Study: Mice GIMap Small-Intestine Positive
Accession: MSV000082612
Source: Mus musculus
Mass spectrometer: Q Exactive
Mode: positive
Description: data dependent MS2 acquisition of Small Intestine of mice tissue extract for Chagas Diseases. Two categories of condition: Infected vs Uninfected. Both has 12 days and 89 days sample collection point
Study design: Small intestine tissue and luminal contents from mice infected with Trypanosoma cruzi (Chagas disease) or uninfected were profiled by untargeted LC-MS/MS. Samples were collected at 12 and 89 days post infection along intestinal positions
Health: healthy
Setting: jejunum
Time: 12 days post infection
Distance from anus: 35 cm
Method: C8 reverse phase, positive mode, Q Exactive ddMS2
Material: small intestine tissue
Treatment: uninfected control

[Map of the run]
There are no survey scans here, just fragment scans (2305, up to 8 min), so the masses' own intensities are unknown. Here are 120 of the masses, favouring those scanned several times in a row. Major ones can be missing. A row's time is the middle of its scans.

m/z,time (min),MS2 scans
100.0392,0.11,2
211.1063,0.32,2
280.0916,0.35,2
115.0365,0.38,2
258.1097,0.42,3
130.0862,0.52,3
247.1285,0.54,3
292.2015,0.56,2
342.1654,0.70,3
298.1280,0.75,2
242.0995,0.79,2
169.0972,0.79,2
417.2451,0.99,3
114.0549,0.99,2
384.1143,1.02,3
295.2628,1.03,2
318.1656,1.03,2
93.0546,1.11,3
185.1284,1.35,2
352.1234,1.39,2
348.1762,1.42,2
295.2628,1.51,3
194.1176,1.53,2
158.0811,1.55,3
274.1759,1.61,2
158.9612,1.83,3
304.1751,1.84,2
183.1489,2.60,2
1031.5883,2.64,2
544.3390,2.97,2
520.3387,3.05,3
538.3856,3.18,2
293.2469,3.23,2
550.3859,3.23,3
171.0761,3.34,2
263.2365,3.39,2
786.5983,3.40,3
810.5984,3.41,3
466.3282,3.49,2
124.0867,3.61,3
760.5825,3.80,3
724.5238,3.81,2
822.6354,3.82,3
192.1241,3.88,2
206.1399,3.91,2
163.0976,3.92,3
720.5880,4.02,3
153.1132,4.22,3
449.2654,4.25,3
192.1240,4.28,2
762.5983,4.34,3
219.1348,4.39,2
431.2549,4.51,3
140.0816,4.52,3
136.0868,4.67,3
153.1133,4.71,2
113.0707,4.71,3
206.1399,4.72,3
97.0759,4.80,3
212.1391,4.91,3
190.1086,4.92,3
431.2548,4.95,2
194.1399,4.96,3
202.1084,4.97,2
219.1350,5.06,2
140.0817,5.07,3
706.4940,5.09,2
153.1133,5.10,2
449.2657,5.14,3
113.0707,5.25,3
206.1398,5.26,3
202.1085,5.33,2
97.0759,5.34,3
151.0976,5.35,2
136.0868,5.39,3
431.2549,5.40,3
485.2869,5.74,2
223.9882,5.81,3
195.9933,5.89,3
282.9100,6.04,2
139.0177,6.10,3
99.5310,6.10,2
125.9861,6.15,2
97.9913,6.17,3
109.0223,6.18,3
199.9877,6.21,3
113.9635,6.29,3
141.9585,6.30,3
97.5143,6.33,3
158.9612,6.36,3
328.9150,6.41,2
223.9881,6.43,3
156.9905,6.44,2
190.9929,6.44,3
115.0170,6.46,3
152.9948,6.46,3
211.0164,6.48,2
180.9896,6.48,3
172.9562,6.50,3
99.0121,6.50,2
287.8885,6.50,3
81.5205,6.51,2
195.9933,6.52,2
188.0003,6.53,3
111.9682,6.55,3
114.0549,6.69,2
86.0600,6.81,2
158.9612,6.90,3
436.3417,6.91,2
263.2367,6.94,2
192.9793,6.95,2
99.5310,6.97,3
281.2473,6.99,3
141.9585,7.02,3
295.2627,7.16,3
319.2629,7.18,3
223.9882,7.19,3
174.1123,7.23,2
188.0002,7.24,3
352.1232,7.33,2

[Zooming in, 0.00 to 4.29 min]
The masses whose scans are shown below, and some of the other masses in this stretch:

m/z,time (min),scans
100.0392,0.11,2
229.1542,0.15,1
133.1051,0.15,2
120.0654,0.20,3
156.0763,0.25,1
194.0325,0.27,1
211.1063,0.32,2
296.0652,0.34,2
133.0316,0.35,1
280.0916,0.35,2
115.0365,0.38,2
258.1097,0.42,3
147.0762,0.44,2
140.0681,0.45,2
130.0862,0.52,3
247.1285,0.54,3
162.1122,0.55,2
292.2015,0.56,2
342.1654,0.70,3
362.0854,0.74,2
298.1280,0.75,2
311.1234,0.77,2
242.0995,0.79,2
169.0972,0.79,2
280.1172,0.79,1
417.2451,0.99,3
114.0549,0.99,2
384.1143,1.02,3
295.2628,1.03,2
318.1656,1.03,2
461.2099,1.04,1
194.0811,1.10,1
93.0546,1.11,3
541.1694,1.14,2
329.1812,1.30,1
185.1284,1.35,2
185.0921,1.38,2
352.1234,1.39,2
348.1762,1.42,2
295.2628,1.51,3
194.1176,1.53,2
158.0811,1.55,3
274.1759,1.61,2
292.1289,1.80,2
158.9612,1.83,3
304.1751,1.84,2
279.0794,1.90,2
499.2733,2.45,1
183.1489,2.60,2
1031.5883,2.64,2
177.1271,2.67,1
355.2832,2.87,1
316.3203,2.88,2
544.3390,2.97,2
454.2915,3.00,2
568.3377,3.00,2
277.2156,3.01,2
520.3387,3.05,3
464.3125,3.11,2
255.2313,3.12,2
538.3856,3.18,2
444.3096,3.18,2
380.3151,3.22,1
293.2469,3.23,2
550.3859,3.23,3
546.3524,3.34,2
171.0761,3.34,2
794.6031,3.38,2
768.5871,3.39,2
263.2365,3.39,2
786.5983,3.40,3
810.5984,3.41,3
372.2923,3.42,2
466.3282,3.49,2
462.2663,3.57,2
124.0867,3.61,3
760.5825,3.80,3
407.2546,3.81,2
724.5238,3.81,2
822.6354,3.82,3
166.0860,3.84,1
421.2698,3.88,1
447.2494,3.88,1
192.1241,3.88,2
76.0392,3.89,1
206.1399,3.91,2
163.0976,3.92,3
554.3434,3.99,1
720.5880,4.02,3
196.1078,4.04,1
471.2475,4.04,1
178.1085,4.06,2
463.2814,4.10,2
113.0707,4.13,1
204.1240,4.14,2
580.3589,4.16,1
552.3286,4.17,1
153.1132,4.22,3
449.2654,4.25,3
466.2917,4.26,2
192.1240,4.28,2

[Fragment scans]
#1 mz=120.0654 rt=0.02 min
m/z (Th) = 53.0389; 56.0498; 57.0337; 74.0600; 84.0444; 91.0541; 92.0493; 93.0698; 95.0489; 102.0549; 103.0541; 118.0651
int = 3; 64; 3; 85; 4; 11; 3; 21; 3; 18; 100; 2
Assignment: Likely formula C4H9NO3 ([M+H]+, ion C4H10NO3+). Class: Carboxylic acids and derivatives.
Possible structures for C4H9NO3 [M+H]+ (probability): 0.44 threonine, CC(O)C(N)C(=O)O | 0.07 O=C(O)CNCCO | 0.49 other
Annotated peaks: 56.0498 = C3H6N+ loss of CH2O2 + H2O | 74.0600 = C3H8NO+ loss of CH2O2 | 102.0549 = C4H8NO2+ loss of H2O

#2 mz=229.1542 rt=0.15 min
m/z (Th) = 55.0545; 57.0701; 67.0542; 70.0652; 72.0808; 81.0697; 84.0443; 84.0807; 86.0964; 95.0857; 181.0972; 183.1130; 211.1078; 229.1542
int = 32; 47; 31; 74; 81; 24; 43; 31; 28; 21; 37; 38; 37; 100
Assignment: Composition C11H21N2O3+; not identified further.
Annotated peaks: 55.0545 = C4H7+ loss of C7H14N2O3 | 57.0701 = C4H9+ loss of C7H12N2O3 | 67.0542 = C5H7+ loss of C6H14N2O3 | 70.0652 = C4H8N+ loss of C7H13NO3 | 72.0808 = C4H10N+ loss of C7H11NO3 | 81.0697 = C6H9+ loss of C5H12N2O3 | 84.0443 = C4H6NO+ loss of C7H15NO2 | 84.0807 = C5H10N+ loss of C6H11NO3 | 86.0964 = C5H12N+ loss of C6H9NO3 | 95.0857 = C7H11+ loss of C4H10N2O3 | 181.0972 = C9H13N2O2+ | 183.1130 = C9H15N2O2+ loss of C2H6O | 229.1542 = C11H21N2O3+ precursor

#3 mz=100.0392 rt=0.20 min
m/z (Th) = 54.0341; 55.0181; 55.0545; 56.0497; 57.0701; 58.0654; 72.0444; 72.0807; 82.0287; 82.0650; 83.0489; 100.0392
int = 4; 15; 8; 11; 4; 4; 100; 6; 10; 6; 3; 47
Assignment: Tentatively Succinimide, O=C1CCC(=O)N1 (C4H5NO2, [M+H]+).
Possible structures for C4H5NO2 [M+H]+ (probability): 0.56 Succinimide, O=C1CCC(=O)N1 | 0.12 5-iminooxolan-2-one, N=C1CCC(=O)O1 | 0.32 other
Annotated peaks: 55.0181 = C3H3O+ loss of CH3NO | 56.0497 = C3H6N+ loss of CO2 | 72.0444 = C3H6NO+ loss of CO | 82.0287 = C4H4NO+ loss of H2O | 100.0392 = C4H6NO2+ precursor

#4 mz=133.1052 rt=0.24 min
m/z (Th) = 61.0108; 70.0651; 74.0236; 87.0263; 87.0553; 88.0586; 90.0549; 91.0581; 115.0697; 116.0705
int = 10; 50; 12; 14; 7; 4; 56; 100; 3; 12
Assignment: Likely formula C6H13NO2 ([M+H]+, ion C6H14NO2+). Class: Carboxylic acids and derivatives. What was isolated is the M+1 isotope of that ion.

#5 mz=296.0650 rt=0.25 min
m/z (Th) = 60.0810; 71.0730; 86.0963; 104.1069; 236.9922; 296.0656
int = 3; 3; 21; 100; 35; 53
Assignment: [M+K]+ of C8H20NO6P, probably Glycero-3-phosphocholine, C[N+](C)(C)CCOP(=O)([O-])OCC(O)CO.
Possible structures for C8H20NO6P [M+K]+ (probability): 0.87 Glycero-3-phosphocholine, C[N+](C)(C)CCOP(=O)([O-])OCC(O)CO | 0.13 other
Annotated peaks: 86.0963 = C5H12N+ | 104.1069 = C5H14NO+ choline | 236.9922 = C5H11KO6P+ (piece *CCOP(=O)([O-])OCC(O)CO) | 296.0656 = C8H20KNO6P+ precursor

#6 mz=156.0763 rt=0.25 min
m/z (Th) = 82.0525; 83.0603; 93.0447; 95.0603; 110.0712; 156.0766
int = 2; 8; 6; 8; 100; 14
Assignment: Level 2: histidine | C6H9N3O2 | [M+H]+ | NC(Cc1cnc[nH]1)C(=O)O. Belongs to Organic acids and derivatives / Carboxylic acids and derivatives.
Annotated peaks: 83.0603 = C4H7N2+ (piece *Cc1cnc[nH]1) | 93.0447 = C5H5N2+ loss of CH5NO2 | 95.0603 = C5H7N2+ loss of CH3NO2 | 110.0712 = C5H8N3+ histidine immonium | 156.0766 = C6H10N3O2+ precursor

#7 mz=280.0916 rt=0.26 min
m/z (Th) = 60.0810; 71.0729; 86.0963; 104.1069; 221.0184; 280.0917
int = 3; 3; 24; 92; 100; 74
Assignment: Appears at about the same time as scan 5, and together they fit one molecule, C8H20NO6P, as [M+K]+ there and [M+Na]+ here. Neutral formula C8H20NO6P ([M+Na]+); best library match Glycero-3-phosphocholine, SMILES C[N+](C)(C)CCOP(=O)([O-])OCC(O)CO.
Annotated peaks: 60.0810 = C3H10N+ protonated trimethylamine | 86.0963 = C5H12N+ loss of C3H8NaO6P | 104.1069 = C5H14NO+ choline | 221.0184 = C5H11NaO6P+ (piece *CCOP(=O)([O-])OCC(O)CO) | 280.0917 = C8H20NNaO6P+ precursor

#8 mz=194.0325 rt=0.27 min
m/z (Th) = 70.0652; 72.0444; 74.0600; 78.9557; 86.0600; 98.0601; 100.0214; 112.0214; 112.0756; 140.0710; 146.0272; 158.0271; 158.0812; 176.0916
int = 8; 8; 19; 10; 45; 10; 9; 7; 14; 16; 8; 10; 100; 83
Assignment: Comes out with scan 6, and the two masses fit one molecule, C6H9N3O2, as [M+H]+ there and [M+K]+ here. That would make the ion C6H9KN3O2+.

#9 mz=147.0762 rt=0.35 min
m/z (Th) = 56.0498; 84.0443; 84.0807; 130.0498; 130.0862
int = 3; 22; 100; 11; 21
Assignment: Composition C5H11N2O3+; not identified further.

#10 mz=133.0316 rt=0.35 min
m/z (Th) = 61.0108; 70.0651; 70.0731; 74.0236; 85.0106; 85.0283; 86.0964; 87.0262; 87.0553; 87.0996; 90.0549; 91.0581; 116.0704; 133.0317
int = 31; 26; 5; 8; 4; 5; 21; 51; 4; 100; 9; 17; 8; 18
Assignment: Losses from the precursor: CH2O2 to 87.0262.

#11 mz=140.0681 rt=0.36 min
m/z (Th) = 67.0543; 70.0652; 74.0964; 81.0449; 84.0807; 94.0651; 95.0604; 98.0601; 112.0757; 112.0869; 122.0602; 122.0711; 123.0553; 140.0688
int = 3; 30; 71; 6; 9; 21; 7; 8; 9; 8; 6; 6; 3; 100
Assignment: Tentative composition C5H11NNaO2+.

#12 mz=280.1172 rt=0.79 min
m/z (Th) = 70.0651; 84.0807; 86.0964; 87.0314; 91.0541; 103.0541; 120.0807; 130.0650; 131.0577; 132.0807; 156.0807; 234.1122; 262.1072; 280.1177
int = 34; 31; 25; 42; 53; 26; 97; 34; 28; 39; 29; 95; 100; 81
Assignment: Composition C14H18NO5+; not identified further. Class: Carboxylic acids and derivatives.
Annotated peaks: 70.0651 = C4H8N+ | 84.0807 = C5H10N+ loss of C9H8O5 | 86.0964 = C5H12N+ loss of C9H6O5 | 91.0541 = C7H7+ loss of C7H11NO5 | 103.0541 = C8H7+ loss of C6H11NO5 | 120.0807 = C8H10N+ loss of C6H8O5 | 130.0650 = C9H8N+ loss of C5H10O5 | 132.0807 = C9H10N+ loss of C5H8O5 | 156.0807 = C11H10N+ loss of C3H8O5 | 234.1122 = C13H16NO3+ loss of CH2O2 | 262.1072 = C14H16NO4+ loss of H2O | 280.1177 = C14H18NO5+ precursor

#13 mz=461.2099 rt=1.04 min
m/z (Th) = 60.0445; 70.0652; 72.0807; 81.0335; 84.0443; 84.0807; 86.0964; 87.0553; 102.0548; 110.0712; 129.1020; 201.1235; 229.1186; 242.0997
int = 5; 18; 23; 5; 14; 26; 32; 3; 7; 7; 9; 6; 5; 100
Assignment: Composition C18H34N2NaO10+; not identified further.
Annotated peaks: 60.0445 = C2H6NO+ | 70.0652 = C4H8N+ | 72.0807 = C4H10N+ | 81.0335 = C5H5O+ | 84.0443 = C4H6NO+ | 84.0807 = C5H10N+ | 86.0964 = C5H12N+ | 102.0548 = C4H8NO2+ | 129.1020 = C6H13N2O+ | 201.1235 = C9H17N2O3+ | 229.1186 = C10H17N2O4+ | 242.0997 = C9H17NNaO5+

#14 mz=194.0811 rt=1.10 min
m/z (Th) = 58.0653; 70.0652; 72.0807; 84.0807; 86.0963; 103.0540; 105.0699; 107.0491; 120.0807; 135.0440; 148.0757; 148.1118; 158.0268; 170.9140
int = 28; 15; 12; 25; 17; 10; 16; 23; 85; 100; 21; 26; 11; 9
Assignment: Likely formula C10H11NO3 ([M+H]+, ion C10H12NO3+).
Possible structures for C10H11NO3 [M+H]+ (probability): 0.21 N-Formyl-phenylalanine, O=CNC(Cc1ccccc1)C(=O)O | 0.04 Phenylacetylglycine, O=C(O)CNC(=O)Cc1ccccc1 | 0.75 other
Annotated peaks: 58.0653 = C3H8N+ loss of C7H4O3 | 70.0652 = C4H8N+ loss of C6H4O3 | 103.0540 = C8H7+ loss of C2H5NO3 | 105.0699 = C8H9+ loss of C2H3NO3 | 107.0491 = C7H7O+ loss of C3H5NO2 | 120.0807 = C8H10N+ loss of C2H2O3 | 135.0440 = C8H7O2+ loss of C2H5NO | 148.0757 = C9H10NO+ loss of CH2O2

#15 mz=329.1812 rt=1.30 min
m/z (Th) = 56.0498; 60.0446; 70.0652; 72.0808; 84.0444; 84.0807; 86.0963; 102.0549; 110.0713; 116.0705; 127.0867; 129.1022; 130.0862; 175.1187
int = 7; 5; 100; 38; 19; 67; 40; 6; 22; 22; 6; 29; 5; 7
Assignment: Likely formula C14H24N4O5 ([M+H]+, ion C14H25N4O5+). Class: Polypeptides.
Possible structures for C14H24N4O5 [M+H]+ (probability): 0.17 CC(C)C(NC(=O)CNC(=O)C1CCCN1)C(=O)NCC(=O)O (in silico) | 0.04 CC(C)C(NC(=O)CNC(=O)CNC(=O)C1CCCN1)C(=O)O | 0.79 other
Annotated peaks: 56.0498 = C3H6N+ | 60.0446 = C2H6NO+ | 70.0652 = C4H8N+ | 72.0808 = C4H10N+ | 84.0444 = C4H6NO+ | 84.0807 = C5H10N+ | 86.0963 = C5H12N+ | 102.0549 = C4H8NO2+ | 110.0713 = C5H8N3+ | 116.0705 = C5H10NO2+ | 127.0867 = C6H11N2O+ | 129.1022 = C6H13N2O+ | 130.0862 = C6H12NO2+ loss of C8H13N3O3 | 175.1187 = C6H15N4O2+ loss of C8H10O3

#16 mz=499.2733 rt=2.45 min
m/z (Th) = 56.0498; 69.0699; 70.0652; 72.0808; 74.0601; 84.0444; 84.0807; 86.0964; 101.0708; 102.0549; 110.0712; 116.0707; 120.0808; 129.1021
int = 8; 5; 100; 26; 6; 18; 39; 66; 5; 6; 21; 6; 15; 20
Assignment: Small ions: 129.1021 C6H13N2O+, 120.0808 C8H10N+, 116.0707 C5H10NO2+, 110.0712 C5H8N3+, 102.0549 C4H8NO2+, 86.0964 C5H12N+, 84.0807 C5H10N+, 84.0444 C4H6NO+, 74.0601 C3H8NO+, 72.0808 C4H10N+, 70.0652 C4H8N+, 69.0699 C5H9+, 56.0498 C3H6N+.

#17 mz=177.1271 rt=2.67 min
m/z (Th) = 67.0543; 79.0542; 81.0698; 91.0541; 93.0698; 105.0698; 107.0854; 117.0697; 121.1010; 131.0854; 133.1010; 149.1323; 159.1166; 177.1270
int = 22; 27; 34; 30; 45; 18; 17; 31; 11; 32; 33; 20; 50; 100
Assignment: Composition C12H17O+; not identified further.
Annotated peaks: 67.0543 = C5H7+ loss of C7H10O | 79.0542 = C6H7+ loss of C6H10O | 81.0698 = C6H9+ loss of C6H8O | 91.0541 = C7H7+ loss of C5H10O | 93.0698 = C7H9+ loss of C5H8O | 105.0698 = C8H9+ loss of C4H8O | 107.0854 = C8H11+ loss of C4H6O | 117.0697 = C9H9+ loss of C3H8O | 121.1010 = C9H13+ loss of C3H4O | 131.0854 = C10H11+ loss of C2H6O | 133.1010 = C10H13+ loss of C2H4O | 149.1323 = C11H17+ loss of CO | 159.1166 = C12H15+ loss of H2O | 177.1270 = C12H17O+ precursor

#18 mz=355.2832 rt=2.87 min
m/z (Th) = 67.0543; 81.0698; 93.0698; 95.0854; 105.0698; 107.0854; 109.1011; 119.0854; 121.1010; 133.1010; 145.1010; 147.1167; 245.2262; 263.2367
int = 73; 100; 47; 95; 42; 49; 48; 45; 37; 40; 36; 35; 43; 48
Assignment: Composition C21H39O4+; not identified further.
Annotated peaks: 67.0543 = C5H7+ | 81.0698 = C6H9+ | 93.0698 = C7H9+ | 95.0854 = C7H11+ | 105.0698 = C8H9+ | 107.0854 = C8H11+ | 109.1011 = C8H13+ | 119.0854 = C9H11+ | 121.1010 = C9H13+ | 133.1010 = C10H13+ | 145.1010 = C11H13+ | 147.1167 = C11H15+ | 245.2262 = C18H29+ | 263.2367 = C18H31O+ loss of C3H8O3

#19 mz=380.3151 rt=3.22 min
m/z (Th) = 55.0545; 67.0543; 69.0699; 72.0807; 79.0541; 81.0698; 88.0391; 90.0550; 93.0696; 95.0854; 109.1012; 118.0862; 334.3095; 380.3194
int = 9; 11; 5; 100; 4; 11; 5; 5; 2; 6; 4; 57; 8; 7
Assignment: Likely formula C23H41NO3 ([M+H]+, ion C23H42NO3+). Class: Carboxylic acids and derivatives.
Annotated peaks: 55.0545 = C4H7+ | 67.0543 = C5H7+ | 69.0699 = C5H9+ | 72.0807 = C4H10N+ | 81.0698 = C6H9+ | 88.0391 = C3H6NO2+ | 90.0550 = C3H8NO2+ | 95.0854 = C7H11+ | 118.0862 = C5H12NO2+ | 334.3095 = C22H40NO+ loss of CH2O2 | 380.3194 = C23H42NO3+ precursor

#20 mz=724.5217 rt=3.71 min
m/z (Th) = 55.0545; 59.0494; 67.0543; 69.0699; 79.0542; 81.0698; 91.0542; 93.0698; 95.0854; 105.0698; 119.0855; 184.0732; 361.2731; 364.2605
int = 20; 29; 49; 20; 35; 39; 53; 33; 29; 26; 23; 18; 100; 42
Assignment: Small ions: 119.0855 C9H11+, 105.0698 C8H9+, 95.0854 C7H11+, 93.0698 C7H9+, 91.0542 C7H7+, 81.0698 C6H9+, 79.0542 C6H7+, 69.0699 C5H9+, 67.0543 C5H7+, 59.0494 C3H7O+, 55.0545 C4H7+.

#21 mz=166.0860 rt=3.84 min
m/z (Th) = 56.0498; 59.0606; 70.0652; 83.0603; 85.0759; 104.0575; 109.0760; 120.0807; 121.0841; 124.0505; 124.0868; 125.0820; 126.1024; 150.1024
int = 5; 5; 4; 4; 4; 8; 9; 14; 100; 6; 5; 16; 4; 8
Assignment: Composition C9H12NO2+; not identified further. Much of the strong signal is not assigned to this ion.

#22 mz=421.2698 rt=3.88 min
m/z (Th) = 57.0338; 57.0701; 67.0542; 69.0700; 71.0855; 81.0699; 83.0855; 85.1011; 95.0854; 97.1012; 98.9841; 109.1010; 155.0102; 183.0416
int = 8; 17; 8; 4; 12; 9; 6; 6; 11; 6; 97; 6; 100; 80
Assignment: Tentative composition C21H42O6P+.
Annotated peaks: 57.0338 = C3H5O+ | 57.0701 = C4H9+ | 67.0542 = C5H7+ | 69.0700 = C5H9+ | 71.0855 = C5H11+ | 81.0699 = C6H9+ | 83.0855 = C6H11+ | 85.1011 = C6H13+ | 95.0854 = C7H11+ | 97.1012 = C7H13+ | 98.9841 = H4O4P+ | 109.1010 = C8H13+ | 155.0102 = C3H8O5P+ | 183.0416 = C5H12O5P+

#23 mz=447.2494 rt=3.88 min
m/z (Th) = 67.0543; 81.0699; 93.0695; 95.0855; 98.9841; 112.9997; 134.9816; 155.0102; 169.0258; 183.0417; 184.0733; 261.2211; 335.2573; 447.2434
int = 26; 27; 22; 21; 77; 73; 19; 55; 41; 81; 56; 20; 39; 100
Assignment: Small ions: 95.0855 C7H11+, 93.0695 C7H9+, 81.0699 C6H9+, 67.0543 C5H7+.

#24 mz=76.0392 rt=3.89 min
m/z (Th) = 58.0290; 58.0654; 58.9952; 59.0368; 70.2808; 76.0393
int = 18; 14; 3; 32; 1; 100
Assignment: Likely formula C2H5NO2 ([M+H]+, ion C2H6NO2+).
Possible structures for C2H5NO2 [M+H]+ (probability): 0.22 aci-nitroethane, CC=[N+]([O-])O | 0.11 Acetohydroxamic acid, CC(=O)NO | 0.04 N-hydroxy-N-methylformamide, CN(O)C=O | 0.03 N-methoxymethanimine oxide, C=[N+]([O-])OC | 0.60 other
Annotated peaks: 58.0290 = C2H4NO+ loss of H2O | 76.0393 = C2H6NO2+ precursor

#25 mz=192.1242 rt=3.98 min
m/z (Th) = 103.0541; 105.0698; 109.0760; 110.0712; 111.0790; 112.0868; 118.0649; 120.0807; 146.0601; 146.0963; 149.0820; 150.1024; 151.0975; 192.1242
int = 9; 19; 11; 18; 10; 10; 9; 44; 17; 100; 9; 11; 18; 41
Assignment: Tentative composition C9H14N5+. A better scan would help confirm this.
Annotated peaks: 109.0760 = C6H9N2+ loss of C3H5N3 | 110.0712 = C5H8N3+ loss of C4H6N2 | 112.0868 = C5H10N3+ loss of C4H4N2 | 149.0820 = C7H9N4+ loss of C2H5N | 150.1024 = C8H12N3+ loss of CH2N2 | 151.0975 = C7H11N4+ loss of C2H3N | 192.1242 = C9H14N5+ precursor

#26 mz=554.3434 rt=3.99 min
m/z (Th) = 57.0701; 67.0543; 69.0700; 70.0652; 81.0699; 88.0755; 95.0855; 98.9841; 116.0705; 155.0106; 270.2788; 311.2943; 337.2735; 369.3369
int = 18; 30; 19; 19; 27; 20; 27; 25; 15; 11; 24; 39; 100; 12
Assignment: Tentatively the lipid PE 21:0;O (C26H52NO9P, [M+H]+). The call may need more than this one scan.
Annotated peaks: 57.0701 = C4H9+ | 67.0543 = C5H7+ | 69.0700 = C5H9+ | 70.0652 = C4H8N+ | 81.0699 = C6H9+ | 88.0755 = C4H10NO+ | 95.0855 = C7H11+ | 98.9841 = H4O4P+ | 116.0705 = C5H10NO2+ | 155.0106 = C3H8O5P+ | 270.2788 = C17H36NO+ | 311.2943 = C20H39O2+ | 337.2735 = C21H37O3+ | 369.3369 = C23H45O3+ loss of C3H8NO6P

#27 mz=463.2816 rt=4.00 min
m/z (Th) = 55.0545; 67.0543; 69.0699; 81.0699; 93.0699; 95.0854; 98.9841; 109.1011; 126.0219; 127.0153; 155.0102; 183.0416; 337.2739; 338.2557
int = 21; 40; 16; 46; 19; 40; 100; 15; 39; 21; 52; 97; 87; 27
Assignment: Tentatively CCCCCC=CCC=CCCCCCCCC(=O)OCC(O)COP(=O)(O)OCC or a related isomer (C23H43O7P, [M+H]+). Class: Glycerophospholipids.
Annotated peaks: 55.0545 = C4H7+ | 67.0543 = C5H7+ | 69.0699 = C5H9+ | 81.0699 = C6H9+ | 93.0699 = C7H9+ | 95.0854 = C7H11+ | 98.9841 = H4O4P+ | 109.1011 = C8H13+ | 127.0153 = C2H8O4P+ | 155.0102 = C3H8O5P+ | 183.0416 = C5H12O5P+ | 337.2739 = C21H37O3+ loss of C2H7O4P

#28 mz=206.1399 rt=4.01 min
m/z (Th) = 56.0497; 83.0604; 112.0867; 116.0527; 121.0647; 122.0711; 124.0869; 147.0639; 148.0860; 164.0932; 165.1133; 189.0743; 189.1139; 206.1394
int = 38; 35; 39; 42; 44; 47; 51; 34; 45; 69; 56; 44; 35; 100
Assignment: Tentative composition C10H16N5+.
Annotated peaks: 56.0497 = C3H6N+ loss of C7H10N4 | 83.0604 = C4H7N2+ loss of C6H9N3 | 112.0867 = C5H10N3+ loss of C5H6N2 | 122.0711 = C6H8N3+ loss of C4H8N2 | 124.0869 = C6H10N3+ loss of C4H6N2 | 148.0860 = C8H10N3+ loss of C2H6N2 | 164.0932 = C7H10N5+ loss of C3H6 | 165.1133 = C8H13N4+ loss of C2H3N | 189.1139 = C10H13N4+ loss of NH3 | 206.1394 = C10H16N5+ precursor

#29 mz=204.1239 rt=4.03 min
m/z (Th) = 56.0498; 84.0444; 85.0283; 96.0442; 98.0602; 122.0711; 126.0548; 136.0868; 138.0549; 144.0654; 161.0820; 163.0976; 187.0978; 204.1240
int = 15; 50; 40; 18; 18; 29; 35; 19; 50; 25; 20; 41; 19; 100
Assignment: Tentative composition C10H14N5+. A better scan would help confirm this.
Annotated peaks: 56.0498 = C3H6N+ loss of C7H8N4 | 122.0711 = C6H8N3+ loss of C4H6N2 | 136.0868 = C7H10N3+ loss of C3H4N2 | 161.0820 = C8H9N4+ loss of C2H5N | 163.0976 = C8H11N4+ loss of C2H3N | 187.0978 = C10H11N4+ loss of NH3 | 204.1240 = C10H14N5+ precursor

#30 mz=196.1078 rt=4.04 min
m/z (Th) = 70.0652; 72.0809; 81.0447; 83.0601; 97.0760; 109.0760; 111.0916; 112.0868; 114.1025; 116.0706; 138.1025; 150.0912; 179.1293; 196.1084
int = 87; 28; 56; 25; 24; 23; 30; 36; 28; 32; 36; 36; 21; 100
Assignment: Tentatively 1-(1H-imidazol-5-ylmethyl)pyrrolidine-2-carboxylic acid, O=C(O)C1CCCN1Cc1cnc[nH]1 (C9H13N3O2, [M+H]+).
Possible structures for C9H13N3O2 [M+H]+ (probability): 0.57 1-(1H-imidazol-5-ylmethyl)pyrrolidine-2-carboxylic acid, O=C(O)C1CCCN1Cc1cnc[nH]1 | 0.05 3-(1H-imidazol-5-yl)-2-(prop-2-enylamino)propanoic acid, C=CCNC(Cc1cnc[nH]1)C(=O)O | 0.38 other
Annotated peaks: 70.0652 = C4H8N+ loss of C5H6N2O2 | 72.0809 = C4H10N+ loss of C5H4N2O2 | 81.0447 = C4H5N2+ loss of C5H9NO2 | 83.0601 = C4H7N2+ loss of C5H7NO2 | 97.0760 = C5H9N2+ loss of C4H5NO2 | 109.0760 = C6H9N2+ loss of C3H5NO2 | 111.0916 = C6H11N2+ loss of C3H3NO2 | 112.0868 = C5H10N3+ loss of C4H4O2 | 114.1025 = C5H12N3+ loss of C4H2O2 | 116.0706 = C5H10NO2+ loss of C4H4N2 | 138.1025 = C7H12N3+ loss of C2H2O2 | 196.1084 = C9H14N3O2+ precursor

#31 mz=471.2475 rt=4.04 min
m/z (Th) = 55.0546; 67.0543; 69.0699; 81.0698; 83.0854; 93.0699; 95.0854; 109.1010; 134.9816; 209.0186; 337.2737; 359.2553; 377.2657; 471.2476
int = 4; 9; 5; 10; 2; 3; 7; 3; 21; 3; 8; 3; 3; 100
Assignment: Tentatively CCCCCC=CCC=CCCCCCCCC(=O)OCC(O)COP(=O)(O)OC or a related isomer (C22H41O7P, [M+Na]+). Class: Glycerophospholipids.
Annotated peaks: 55.0546 = C4H7+ | 67.0543 = C5H7+ | 69.0699 = C5H9+ | 81.0698 = C6H9+ | 83.0854 = C6H11+ | 93.0699 = C7H9+ | 95.0854 = C7H11+ | 109.1010 = C8H13+ | 134.9816 = CH5NaO4P+ | 209.0186 = C4H11NaO6P+ | 337.2737 = C21H37O3+ loss of CH4NaO4P | 359.2553 = C21H36NaO3+ loss of CH5O4P | 377.2657 = C21H38NaO4+ loss of CH3O3P | 471.2476 = C22H41NaO7P+ precursor

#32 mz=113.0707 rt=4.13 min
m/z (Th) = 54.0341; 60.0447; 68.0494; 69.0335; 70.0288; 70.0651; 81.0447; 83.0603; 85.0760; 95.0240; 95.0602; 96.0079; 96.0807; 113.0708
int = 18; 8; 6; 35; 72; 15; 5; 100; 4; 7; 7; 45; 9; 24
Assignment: Likely formula C5H8N2O ([M+H]+, ion C5H9N2O+).
Possible structures for C5H8N2O [M+H]+ (probability): 0.18 2H-pyrimidin-1-ylmethanol, OCN1C=CC=NC1 | 0.03 1H-pyrazin-4-ylmethanol, OCN1C=CNC=C1 | 0.79 other
Annotated peaks: 54.0341 = C3H4N+ loss of C2H5NO | 60.0447 = C2H6NO+ loss of C3H3N | 68.0494 = C4H6N+ loss of CH3NO | 69.0335 = C4H5O+ loss of CH4N2 | 70.0288 = C3H4NO+ loss of C2H5N | 70.0651 = C4H8N+ loss of HNCO | 81.0447 = C4H5N2+ loss of CH4O | 83.0603 = C4H7N2+ loss of CH2O | 85.0760 = C4H9N2+ loss of CO | 95.0602 = C5H7N2+ loss of H2O | 113.0708 = C5H9N2O+ precursor

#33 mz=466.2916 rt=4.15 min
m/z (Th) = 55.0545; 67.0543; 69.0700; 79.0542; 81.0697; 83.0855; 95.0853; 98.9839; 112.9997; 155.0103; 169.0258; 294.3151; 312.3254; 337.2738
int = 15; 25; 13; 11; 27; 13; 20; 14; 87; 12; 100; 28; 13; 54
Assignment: Tentative composition C22H45NO7P+.
Possible structures (probability): 0.12 CCCCCC=CCC=CCCCCCCCC(=O)OCC(O)COP(=O)(O)OC as [M+NH4]+ | 0.03 LPE(17:1/0:0), CCCCCCC1CC1CCCCCCCC(=O)OCC(O)COP(=O)(O)OCCN as [M+H]+ | 0.85 other
Annotated peaks: 55.0545 = C4H7+ | 67.0543 = C5H7+ | 69.0700 = C5H9+ | 79.0542 = C6H7+ | 81.0697 = C6H9+ | 83.0855 = C6H11+ | 95.0853 = C7H11+ | 98.9839 = H4O4P+ | 112.9997 = CH6O4P+ | 155.0103 = C3H8O5P+ | 169.0258 = C4H10O5P+ | 294.3151 = C20H40N+ loss of C2H5O7P | 312.3254 = C20H42NO+ loss of C2H3O6P | 337.2738 = C21H37O3+

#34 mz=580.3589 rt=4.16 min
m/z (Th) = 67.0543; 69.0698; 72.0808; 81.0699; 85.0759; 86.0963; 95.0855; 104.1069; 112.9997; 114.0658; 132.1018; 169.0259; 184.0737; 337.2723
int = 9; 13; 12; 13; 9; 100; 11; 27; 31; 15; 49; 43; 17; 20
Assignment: Small ions: 132.1018 C6H14NO2+, 114.0658 C4H8N3O+, 104.1069 C5H14NO+, 95.0855 C7H11+, 86.0963 C5H12N+, 85.0759 C4H9N2+, 81.0699 C6H9+, 72.0808 C4H10N+, 69.0698 C5H9+, 67.0543 C5H7+.

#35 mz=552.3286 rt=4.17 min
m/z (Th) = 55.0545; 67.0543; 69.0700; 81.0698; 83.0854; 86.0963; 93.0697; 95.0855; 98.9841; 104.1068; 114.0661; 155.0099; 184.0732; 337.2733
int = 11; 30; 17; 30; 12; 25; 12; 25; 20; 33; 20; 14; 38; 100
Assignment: Candidate ion formulas, none certain: C26H51NO9P+, score 0.79; C31H47NNaO6+, score 0.08. Top candidate: [M+H]+ of C26H50NO9P. If C26H51NO9P+: assigned ions: 337.2733 C21H37O3+, 184.0732 C5H15NO4P+, 155.0099 C3H8O5P+, 104.1068 C5H14NO+, 98.9841 H4O4P+, 95.0855 C7H11+, 93.0697 C7H9+, 86.0963 C5H12N+, 83.0854 C6H11+, 81.0698 C6H9+, 69.0700 C5H9+, 67.0543 C5H7+, 55.0545 C4H7+.

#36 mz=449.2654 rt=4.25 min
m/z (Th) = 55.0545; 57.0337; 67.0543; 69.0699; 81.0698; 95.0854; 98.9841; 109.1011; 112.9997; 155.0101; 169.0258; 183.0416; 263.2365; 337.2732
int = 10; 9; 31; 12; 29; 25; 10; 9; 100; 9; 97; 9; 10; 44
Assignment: Tentatively CCCCCC=CCC=CCCCCCCCC(=O)OCC(O)COP(=O)(O)OC or a related isomer (C22H41O7P, [M+H]+).
Annotated peaks: 55.0545 = C4H7+ | 57.0337 = C3H5O+ | 67.0543 = C5H7+ | 69.0699 = C5H9+ | 81.0698 = C6H9+ | 95.0854 = C7H11+ | 98.9841 = H4O4P+ | 109.1011 = C8H13+ | 112.9997 = CH6O4P+ | 155.0101 = C3H8O5P+ | 169.0258 = C4H10O5P+ | 183.0416 = C5H12O5P+ | 263.2365 = C18H31O+ loss of C4H11O6P | 337.2732 = C21H37O3+ loss of CH5O4P

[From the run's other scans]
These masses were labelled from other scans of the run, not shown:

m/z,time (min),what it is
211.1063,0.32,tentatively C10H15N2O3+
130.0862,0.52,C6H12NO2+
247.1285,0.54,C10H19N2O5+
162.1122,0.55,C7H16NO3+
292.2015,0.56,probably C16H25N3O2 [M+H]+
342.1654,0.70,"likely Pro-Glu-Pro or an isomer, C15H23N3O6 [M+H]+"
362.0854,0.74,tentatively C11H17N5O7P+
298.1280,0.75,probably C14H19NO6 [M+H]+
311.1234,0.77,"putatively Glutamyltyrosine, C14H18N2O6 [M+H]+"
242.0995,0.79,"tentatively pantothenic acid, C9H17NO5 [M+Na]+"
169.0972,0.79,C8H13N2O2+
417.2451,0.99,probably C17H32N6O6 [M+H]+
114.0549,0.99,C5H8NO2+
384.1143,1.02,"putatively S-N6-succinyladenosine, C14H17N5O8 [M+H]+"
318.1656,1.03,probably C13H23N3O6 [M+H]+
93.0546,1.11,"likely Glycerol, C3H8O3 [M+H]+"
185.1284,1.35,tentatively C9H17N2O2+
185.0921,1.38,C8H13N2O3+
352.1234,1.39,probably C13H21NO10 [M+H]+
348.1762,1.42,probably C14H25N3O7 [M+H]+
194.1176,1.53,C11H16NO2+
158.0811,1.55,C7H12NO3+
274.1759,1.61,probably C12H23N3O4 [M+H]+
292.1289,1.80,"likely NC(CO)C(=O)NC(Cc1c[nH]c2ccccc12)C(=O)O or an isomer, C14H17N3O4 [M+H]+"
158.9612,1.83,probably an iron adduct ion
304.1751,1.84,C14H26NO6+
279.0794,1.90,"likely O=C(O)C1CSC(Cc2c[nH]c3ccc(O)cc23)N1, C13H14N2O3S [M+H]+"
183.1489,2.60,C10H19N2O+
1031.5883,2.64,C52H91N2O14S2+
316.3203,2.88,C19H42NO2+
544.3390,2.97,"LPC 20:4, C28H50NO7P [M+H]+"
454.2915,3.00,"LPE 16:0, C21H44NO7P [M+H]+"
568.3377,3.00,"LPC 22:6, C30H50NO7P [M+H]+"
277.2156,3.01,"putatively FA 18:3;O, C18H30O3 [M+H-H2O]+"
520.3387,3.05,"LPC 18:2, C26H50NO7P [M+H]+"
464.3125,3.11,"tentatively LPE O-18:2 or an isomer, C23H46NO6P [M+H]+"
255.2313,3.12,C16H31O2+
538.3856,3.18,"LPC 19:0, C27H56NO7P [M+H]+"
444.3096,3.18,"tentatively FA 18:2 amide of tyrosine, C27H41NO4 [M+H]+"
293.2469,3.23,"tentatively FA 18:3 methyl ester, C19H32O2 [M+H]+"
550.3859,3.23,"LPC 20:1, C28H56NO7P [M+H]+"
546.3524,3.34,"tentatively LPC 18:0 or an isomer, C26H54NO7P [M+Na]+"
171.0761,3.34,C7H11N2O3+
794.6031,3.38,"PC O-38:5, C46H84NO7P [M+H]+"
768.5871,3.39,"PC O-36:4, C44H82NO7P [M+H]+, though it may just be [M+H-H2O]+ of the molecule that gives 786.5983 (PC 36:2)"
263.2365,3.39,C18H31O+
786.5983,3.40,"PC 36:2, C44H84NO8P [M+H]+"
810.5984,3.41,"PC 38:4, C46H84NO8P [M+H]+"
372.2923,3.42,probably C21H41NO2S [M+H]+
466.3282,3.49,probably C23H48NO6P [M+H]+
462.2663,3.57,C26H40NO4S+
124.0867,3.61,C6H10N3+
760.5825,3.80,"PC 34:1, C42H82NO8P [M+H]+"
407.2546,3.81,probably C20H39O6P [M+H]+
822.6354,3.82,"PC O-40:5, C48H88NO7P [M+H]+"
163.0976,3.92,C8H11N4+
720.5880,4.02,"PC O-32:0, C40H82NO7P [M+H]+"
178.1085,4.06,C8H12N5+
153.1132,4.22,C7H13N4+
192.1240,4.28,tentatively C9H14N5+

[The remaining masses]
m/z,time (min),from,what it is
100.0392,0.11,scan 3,"tentatively Succinimide, C4H5NO2 [M+H]+"
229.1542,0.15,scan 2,C11H21N2O3+
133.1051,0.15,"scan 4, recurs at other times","perhaps an isotope peak of C6H14NO2+ (perhaps background, or a peak's tail)"
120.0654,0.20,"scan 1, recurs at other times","probably C4H9NO3 [M+H]+ (perhaps background, or a peak's tail)"
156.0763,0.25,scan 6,"putatively histidine, C6H9N3O2 [M+H]+"
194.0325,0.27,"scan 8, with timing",probably [M+K]+ of the molecule that gives 156.0763 (putatively histidine)
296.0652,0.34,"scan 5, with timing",probably [M+K]+ of the molecule that gives 280.0916 (putatively Glycero-3-phosphocholine)
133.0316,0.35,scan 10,not assigned
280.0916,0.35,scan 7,"putatively Glycero-3-phosphocholine, C8H20NO6P [M+Na]+"
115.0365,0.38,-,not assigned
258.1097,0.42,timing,probably [M+H]+ of the molecule that gives 280.0916 (putatively Glycero-3-phosphocholine)
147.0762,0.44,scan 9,probably C5H11N2O3+
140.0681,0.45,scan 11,tentatively C5H11NNaO2+
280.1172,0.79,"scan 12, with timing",probably [M+H-H2O]+ of the molecule that gives 298.1280 (C14H19NO6)
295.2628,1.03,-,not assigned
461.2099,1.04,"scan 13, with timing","C18H34N2NaO10+, though it may just be [M+2Na-H]+ of the molecule that gives 417.2451 (C17H32N6O6)"
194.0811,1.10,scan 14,probably C10H11NO3 [M+H]+
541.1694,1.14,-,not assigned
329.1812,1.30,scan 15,probably C14H24N4O5 [M+H]+
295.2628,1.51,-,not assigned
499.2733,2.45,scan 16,not assigned
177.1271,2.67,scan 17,C12H17O+
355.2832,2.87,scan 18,C21H39O4+
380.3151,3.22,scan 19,probably C23H41NO3 [M+H]+
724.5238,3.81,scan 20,not assigned
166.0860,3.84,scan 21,probably C9H12NO2+ (the spectrum may be mixed)
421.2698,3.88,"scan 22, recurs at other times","tentatively C21H42O6P+ (perhaps background, or a peak's tail)"
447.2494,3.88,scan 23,not assigned
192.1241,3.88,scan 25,tentatively C9H14N5+
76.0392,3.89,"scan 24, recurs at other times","probably C2H5NO2 [M+H]+ (perhaps background, or a peak's tail)"
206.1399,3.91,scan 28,tentatively C10H16N5+
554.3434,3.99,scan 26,"tentatively PE 21:0;O, C26H52NO9P [M+H]+"
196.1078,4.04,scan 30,"tentatively 1-(1H-imidazol-5-ylmethyl)pyrrolidine-2-carboxylic acid, C9H13N3O2 [M+H]+"
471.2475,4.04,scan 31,"tentatively CCCCCC=CCC=CCCCCCCCC(=O)OCC(O)COP(=O)(O)OC or an isomer, C22H41O7P [M+Na]+"
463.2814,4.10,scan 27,"tentatively CCCCCC=CCC=CCCCCCCCC(=O)OCC(O)COP(=O)(O)OCC or an isomer, C23H43O7P [M+H]+"
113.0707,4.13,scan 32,probably C5H8N2O [M+H]+
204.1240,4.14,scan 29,tentatively C10H14N5+
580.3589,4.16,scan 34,not assigned
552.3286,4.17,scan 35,not assigned
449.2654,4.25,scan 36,"tentatively CCCCCC=CCC=CCCCCCCCC(=O)OCC(O)COP(=O)(O)OC or an isomer, C22H41O7P [M+H]+"
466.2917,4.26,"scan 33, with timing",probably [M+NH4]+ of the molecule that gives 449.2654 (tentatively CCCCCC=CCC=CCCCCCCCC(=O)OCC(O)COP(=O)(O)OC or an isomer)

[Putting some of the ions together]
- At 0.25 min, 2 masses probably come from one molecule, putatively histidine (C6H9N3O2): 156.0763 [M+H]+ and 194.0325 [M+K]+.
- At 0.35 min, 3 masses probably come from one molecule, putatively Glycero-3-phosphocholine (C8H20NO6P): 280.0916 [M+Na]+, 258.1097 [M+H]+ and 296.0652 [M+K]+.
- At 0.75 min, 2 masses probably come from one molecule, C14H19NO6: 298.1280 [M+H]+ and 280.1172 [M+H-H2O]+.
- At 4.25 min, 2 masses probably come from one molecule, tentatively CCCCCC=CCC=CCCCCCCCC(=O)OCC(O)COP(=O)(O)OC or an isomer (C22H41O7P): 449.2654 [M+H]+ and 466.2917 [M+NH4]+.